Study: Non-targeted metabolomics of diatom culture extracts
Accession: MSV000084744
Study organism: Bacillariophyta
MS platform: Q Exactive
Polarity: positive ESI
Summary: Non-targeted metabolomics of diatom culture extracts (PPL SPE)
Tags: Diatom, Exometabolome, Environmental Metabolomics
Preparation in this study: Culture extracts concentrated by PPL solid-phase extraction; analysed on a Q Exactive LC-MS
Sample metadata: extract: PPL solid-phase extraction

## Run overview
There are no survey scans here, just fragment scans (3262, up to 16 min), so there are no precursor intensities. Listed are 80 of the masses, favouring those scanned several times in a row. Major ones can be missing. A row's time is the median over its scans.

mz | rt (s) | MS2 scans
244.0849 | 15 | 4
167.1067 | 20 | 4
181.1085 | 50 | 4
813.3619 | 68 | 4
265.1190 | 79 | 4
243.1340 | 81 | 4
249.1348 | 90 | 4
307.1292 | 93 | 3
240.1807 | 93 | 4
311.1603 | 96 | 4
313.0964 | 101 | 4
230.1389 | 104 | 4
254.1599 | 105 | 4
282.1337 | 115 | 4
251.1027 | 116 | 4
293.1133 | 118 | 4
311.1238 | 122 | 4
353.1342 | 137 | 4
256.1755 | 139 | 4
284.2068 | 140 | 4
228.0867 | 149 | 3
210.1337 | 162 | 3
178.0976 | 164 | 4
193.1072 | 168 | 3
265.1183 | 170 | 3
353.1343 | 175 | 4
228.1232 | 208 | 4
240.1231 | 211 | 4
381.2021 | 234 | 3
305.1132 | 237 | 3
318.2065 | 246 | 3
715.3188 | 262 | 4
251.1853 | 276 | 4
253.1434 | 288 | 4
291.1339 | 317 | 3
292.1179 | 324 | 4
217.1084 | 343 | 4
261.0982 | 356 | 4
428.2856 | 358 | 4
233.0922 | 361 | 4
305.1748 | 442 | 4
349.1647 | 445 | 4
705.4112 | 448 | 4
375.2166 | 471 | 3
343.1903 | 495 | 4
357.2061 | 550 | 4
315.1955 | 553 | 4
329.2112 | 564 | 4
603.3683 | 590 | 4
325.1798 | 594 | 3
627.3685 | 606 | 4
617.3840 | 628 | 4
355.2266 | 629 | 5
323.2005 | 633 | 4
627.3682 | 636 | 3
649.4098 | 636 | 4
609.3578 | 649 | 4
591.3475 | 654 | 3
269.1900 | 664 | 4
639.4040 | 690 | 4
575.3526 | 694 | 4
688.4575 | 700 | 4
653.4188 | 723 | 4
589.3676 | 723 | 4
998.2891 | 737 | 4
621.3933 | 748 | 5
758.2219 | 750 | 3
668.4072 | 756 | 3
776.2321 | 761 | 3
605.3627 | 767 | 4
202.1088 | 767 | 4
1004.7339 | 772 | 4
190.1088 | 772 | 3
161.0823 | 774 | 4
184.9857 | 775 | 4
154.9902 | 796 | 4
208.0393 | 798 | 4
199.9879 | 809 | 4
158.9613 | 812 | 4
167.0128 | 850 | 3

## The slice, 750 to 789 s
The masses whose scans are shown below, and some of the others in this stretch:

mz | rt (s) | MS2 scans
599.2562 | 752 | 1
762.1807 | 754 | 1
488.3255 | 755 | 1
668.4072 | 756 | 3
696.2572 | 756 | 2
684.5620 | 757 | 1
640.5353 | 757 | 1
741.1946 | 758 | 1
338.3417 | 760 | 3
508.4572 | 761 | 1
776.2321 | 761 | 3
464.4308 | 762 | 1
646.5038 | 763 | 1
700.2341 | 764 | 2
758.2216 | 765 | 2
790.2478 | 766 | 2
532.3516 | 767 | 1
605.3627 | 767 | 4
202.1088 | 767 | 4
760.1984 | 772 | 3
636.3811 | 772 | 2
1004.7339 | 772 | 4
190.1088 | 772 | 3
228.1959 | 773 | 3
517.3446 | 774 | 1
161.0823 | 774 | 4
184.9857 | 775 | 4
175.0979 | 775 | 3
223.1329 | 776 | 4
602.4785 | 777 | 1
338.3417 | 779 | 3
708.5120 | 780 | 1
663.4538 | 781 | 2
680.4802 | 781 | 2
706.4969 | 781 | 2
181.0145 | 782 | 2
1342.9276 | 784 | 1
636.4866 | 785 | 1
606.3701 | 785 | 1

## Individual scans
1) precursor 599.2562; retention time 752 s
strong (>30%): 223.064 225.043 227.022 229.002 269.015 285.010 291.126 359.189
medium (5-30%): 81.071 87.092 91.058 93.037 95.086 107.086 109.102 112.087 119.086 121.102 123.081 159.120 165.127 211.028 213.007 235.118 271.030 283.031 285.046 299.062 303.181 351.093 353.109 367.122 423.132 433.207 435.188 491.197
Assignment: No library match. Formula: undetermined. Low-mass fragments fit 165.127 C11H17O+, 119.086 C9H11+, 112.087 C5H10N3+, 109.102 C8H13+, 107.086 C8H11+, 87.092 C4H11N2+.

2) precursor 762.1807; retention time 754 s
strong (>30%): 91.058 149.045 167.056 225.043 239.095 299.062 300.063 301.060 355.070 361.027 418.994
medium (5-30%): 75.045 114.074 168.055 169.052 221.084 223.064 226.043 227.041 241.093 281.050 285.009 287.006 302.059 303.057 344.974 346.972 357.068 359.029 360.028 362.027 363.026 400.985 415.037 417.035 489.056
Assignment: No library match. Formula: undetermined. Low-mass fragments fit 149.045 C5H9O5+.

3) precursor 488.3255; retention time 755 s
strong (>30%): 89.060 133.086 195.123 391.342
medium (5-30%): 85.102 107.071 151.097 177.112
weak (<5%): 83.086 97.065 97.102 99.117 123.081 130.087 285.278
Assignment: Likely CCCCCCCCCCCCCCOCCOCCOCCOCCOS(=O)(=O)O or a close isomer (C22H46O8S, [M+NH4]+). Class: Organic sulfuric acids and derivatives.
Assigned peaks:
  85.102 C6H13+
  89.060 C4H9O2+
  97.102 C7H13+
  107.071 C4H11O3+
  151.097 C6H15O4+
  177.112 C8H17O4+
  195.123 C8H19O5+
  285.278 C18H37O2+
  391.342 C22H47O5+ (loss of H3NO3S)

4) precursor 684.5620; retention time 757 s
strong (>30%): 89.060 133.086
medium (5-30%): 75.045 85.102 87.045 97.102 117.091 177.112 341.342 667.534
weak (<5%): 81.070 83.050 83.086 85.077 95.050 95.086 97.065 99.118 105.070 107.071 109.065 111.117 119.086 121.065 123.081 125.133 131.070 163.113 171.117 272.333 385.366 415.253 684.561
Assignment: Likely CCCCCCCCCCCCCCCCCCOCCOCCOCCOCCOCCOCCOCCOCCOCCO or a close isomer (C36H74O10, [M+NH4]+). Class: Organooxygen compounds.
Assigned peaks:
  75.045 C3H7O2+
  81.070 C6H9+
  83.086 C6H11+
  85.102 C6H13+
  87.045 C4H7O2+
  97.102 C7H13+
  117.091 C6H13O2+
  341.342 C22H45O2+
  684.561 precursor

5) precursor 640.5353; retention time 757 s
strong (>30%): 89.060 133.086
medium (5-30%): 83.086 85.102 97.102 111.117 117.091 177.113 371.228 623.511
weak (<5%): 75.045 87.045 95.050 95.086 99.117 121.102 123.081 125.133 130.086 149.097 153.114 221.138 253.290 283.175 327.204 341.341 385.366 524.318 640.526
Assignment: Tentatively CCCCCCCCCCCCCCCCCCOCCOCCOCCOCCOCCOCCOCCOCCO or a related isomer (C34H70O9, [M+NH4]+). Class: Organooxygen compounds.
Assigned peaks:
  75.045 C3H7O2+
  83.086 C6H11+
  85.102 C6H13+
  87.045 C4H7O2+
  97.102 C7H13+
  111.117 C8H15+
  117.091 C6H13O2+
  341.341 C22H45O2+
  371.228 C16H35O9+
  623.511 C34H71O9+ (loss of NH3)

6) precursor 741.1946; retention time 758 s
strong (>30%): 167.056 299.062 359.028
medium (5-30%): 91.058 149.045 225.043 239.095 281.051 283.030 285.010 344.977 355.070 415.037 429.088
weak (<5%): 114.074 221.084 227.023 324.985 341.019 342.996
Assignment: Reads as siloxane background ion.

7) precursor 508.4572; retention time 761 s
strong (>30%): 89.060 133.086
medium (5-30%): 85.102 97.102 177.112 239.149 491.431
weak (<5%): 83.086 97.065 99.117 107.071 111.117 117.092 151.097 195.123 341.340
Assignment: Tentatively 2-[2-[2-[2-(2-octadecoxyethoxy)ethoxy]ethoxy]ethoxy]ethanol, CCCCCCCCCCCCCCCCCCOCCOCCOCCOCCOCCO or a related isomer (C28H58O6, [M+NH4]+). Class: Organooxygen compounds.
Assigned peaks:
  83.086 C6H11+
  85.102 C6H13+
  97.102 C7H13+
  111.117 C8H15+
  151.097 C6H15O4+
  195.123 C8H19O5+
  239.149 C10H23O6+
  491.431 C28H59O6+ (loss of NH3)

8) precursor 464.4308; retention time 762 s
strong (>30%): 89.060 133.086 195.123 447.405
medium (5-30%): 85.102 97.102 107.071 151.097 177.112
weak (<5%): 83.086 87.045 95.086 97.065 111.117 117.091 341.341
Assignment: Tentatively 2-[2-[2-(2-octadecoxyethoxy)ethoxy]ethoxy]ethanol, CCCCCCCCCCCCCCCCCCOCCOCCOCCOCCO or a related isomer (C26H54O5, [M+NH4]+). Class: Organooxygen compounds.
Assigned peaks:
  85.102 C6H13+
  97.102 C7H13+
  107.071 C4H11O3+
  151.097 C6H15O4+
  195.123 C8H19O5+
  447.405 C26H55O5+ (loss of NH3)

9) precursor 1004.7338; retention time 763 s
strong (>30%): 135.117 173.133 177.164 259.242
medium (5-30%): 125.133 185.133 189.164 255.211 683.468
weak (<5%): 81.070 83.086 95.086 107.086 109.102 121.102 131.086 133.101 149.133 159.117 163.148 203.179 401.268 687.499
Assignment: Best ion formula, uncertain: C65H98NO7+.
Assigned peaks:
  125.133 C9H17+
  131.086 C10H11+
  135.117 C10H15+
  149.133 C11H17+
  173.133 C13H17+
  177.164 C13H21+
  185.133 C14H17+
  189.164 C14H21+
  255.211 C19H27+
  259.242 C19H31+
  401.268 C25H37O4+
  683.468 C45H63O5+

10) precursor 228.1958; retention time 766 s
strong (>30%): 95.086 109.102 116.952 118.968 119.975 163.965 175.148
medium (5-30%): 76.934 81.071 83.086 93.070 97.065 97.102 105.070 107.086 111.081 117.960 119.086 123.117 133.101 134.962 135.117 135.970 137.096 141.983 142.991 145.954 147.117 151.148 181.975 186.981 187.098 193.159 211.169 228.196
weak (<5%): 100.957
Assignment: The ion is C13H26NO2+. Much of the strong signal is not assigned to this ion.

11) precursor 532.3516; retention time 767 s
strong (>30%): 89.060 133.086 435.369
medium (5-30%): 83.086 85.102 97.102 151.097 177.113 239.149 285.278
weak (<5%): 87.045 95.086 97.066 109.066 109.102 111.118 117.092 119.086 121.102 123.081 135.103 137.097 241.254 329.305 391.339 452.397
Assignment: Tentatively CCCCCCCCCCCCCCOCCOCCOCCOCCOCCOS(=O)(=O)O or a related isomer (C24H50O9S, [M+NH4]+). Class: Organic sulfuric acids and derivatives.
Assigned peaks:
  83.086 C6H11+
  85.102 C6H13+
  89.060 C4H9O2+
  95.086 C7H11+
  97.102 C7H13+
  151.097 C6H15O4+
  177.113 C8H17O4+
  239.149 C10H23O6+
  285.278 C18H37O2+
  435.369 C24H51O6+ (loss of H3NO3S)

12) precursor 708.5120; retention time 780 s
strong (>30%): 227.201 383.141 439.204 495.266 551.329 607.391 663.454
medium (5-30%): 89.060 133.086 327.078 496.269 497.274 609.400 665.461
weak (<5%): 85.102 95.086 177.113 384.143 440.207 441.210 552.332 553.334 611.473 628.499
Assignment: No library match. Formula: undetermined. Mass differences fit C2H7N to 663.454. Low-mass fragments fit 89.060 C4H9O2+.

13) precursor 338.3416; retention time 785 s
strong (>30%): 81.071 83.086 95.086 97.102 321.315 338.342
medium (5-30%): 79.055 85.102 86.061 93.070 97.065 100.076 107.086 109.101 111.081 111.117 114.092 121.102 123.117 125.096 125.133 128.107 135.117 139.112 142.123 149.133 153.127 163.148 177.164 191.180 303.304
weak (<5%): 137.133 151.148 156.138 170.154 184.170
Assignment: Likely formula C22H43NO ([M+H]+, ion C22H44NO+). Class: Fatty Acyls.
Assigned peaks:
  79.055 C6H7+
  81.071 C6H9+
  83.086 C6H11+
  85.102 C6H13+
  86.061 C4H8NO+
  93.070 C7H9+
  95.086 C7H11+
  97.065 C6H9O+
  97.102 C7H13+
  100.076 C5H10NO+
  107.086 C8H11+
  109.101 C8H13+
  111.081 C7H11O+
  111.117 C8H15+
  114.092 C6H12NO+
  123.117 C9H15+
  125.096 C8H13O+
  125.133 C9H17+
  128.107 C7H14NO+
  135.117 C10H15+
  137.133 C10H17+
  139.112 C9H15O+
  142.123 C8H16NO+
  149.133 C11H17+
  151.148 C11H19+
  153.127 C10H17O+
  156.138 C9H18NO+
  163.148 C12H19+
  170.154 C10H20NO+
  177.164 C13H21+
  184.170 C11H22NO+
  303.304 C22H39+ (loss of H2O + NH3)
  321.315 C22H41O+ (loss of NH3)
  338.342 precursor

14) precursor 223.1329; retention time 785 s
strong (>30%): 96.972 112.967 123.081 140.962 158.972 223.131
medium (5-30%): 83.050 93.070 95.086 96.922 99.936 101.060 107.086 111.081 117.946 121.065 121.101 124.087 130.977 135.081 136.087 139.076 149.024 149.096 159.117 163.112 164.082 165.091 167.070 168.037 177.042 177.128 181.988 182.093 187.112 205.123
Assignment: Best ion formula, uncertain: C13H19O3+. Much of the strong signal is not assigned to this ion.

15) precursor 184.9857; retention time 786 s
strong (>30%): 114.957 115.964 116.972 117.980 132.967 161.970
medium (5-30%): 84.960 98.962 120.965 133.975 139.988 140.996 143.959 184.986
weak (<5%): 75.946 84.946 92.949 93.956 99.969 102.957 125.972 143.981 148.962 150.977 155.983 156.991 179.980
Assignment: Reads as inorganic or metal-containing ion.

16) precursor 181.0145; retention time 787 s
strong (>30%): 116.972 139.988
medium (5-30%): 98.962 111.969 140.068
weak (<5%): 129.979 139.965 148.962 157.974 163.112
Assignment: Reads as inorganic or metal-containing ion.

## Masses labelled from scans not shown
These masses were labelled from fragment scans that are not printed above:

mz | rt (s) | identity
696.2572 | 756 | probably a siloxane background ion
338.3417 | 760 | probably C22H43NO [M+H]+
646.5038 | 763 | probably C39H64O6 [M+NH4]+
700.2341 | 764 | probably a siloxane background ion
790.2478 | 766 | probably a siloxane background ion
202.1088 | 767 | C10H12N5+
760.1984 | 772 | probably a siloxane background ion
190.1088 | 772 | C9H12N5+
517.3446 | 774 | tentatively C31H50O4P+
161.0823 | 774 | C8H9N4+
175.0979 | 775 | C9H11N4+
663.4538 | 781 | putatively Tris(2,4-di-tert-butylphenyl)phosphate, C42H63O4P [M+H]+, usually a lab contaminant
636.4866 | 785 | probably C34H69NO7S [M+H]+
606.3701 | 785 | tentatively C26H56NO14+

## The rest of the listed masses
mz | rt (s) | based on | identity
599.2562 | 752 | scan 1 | unlabelled
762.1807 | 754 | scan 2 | unlabelled
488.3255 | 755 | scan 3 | likely CCCCCCCCCCCCCCOCCOCCOCCOCCOS(=O)(=O)O or an isomer, C22H46O8S [M+NH4]+, usually a lab contaminant
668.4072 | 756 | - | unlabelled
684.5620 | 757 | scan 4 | likely CCCCCCCCCCCCCCCCCCOCCOCCOCCOCCOCCOCCOCCOCCOCCO or an isomer, C36H74O10 [M+NH4]+, usually a lab contaminant
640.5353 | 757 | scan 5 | tentatively CCCCCCCCCCCCCCCCCCOCCOCCOCCOCCOCCOCCOCCOCCO or an isomer, C34H70O9 [M+NH4]+, usually a lab contaminant
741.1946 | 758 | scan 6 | probably a siloxane background ion
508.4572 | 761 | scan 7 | tentatively 2-[2-[2-[2-(2-octadecoxyethoxy)ethoxy]ethoxy]ethoxy]ethanol or an isomer, C28H58O6 [M+NH4]+, usually a lab contaminant
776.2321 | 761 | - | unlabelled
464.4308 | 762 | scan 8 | tentatively 2-[2-[2-(2-octadecoxyethoxy)ethoxy]ethoxy]ethanol or an isomer, C26H54O5 [M+NH4]+, usually a lab contaminant
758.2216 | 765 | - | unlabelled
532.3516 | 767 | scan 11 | tentatively CCCCCCCCCCCCCCOCCOCCOCCOCCOCCOS(=O)(=O)O or an isomer, C24H50O9S [M+NH4]+, usually a lab contaminant
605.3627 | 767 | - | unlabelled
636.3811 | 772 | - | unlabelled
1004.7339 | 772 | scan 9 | tentatively C65H98NO7+
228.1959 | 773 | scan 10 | probably C13H26NO2+ (the spectrum may be mixed)
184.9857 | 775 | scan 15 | probably an inorganic or metal-containing ion
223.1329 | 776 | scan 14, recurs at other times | tentatively C13H19O3+ (the spectrum may be mixed) (perhaps background, or a peak's tail)
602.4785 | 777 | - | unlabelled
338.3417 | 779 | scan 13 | probably C22H43NO [M+H]+
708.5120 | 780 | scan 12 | unlabelled
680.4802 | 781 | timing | probably [M+NH4]+ of the molecule that gives 663.4538 (putatively Tris(2,4-di-tert-butylphenyl)phosphate), usually a lab contaminant
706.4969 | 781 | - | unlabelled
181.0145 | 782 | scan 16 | probably an inorganic or metal-containing ion
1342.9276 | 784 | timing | probably [2M+NH4]+ of the molecule that gives 663.4538 (putatively Tris(2,4-di-tert-butylphenyl)phosphate), usually a lab contaminant

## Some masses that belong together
- At 781 s, 3 masses probably come from one molecule, putatively Tris(2,4-di-tert-butylphenyl)phosphate (C42H63O4P), usually a lab contaminant: 663.4538 [M+H]+, 680.4802 [M+NH4]+ and 1342.9276 [2M+NH4]+.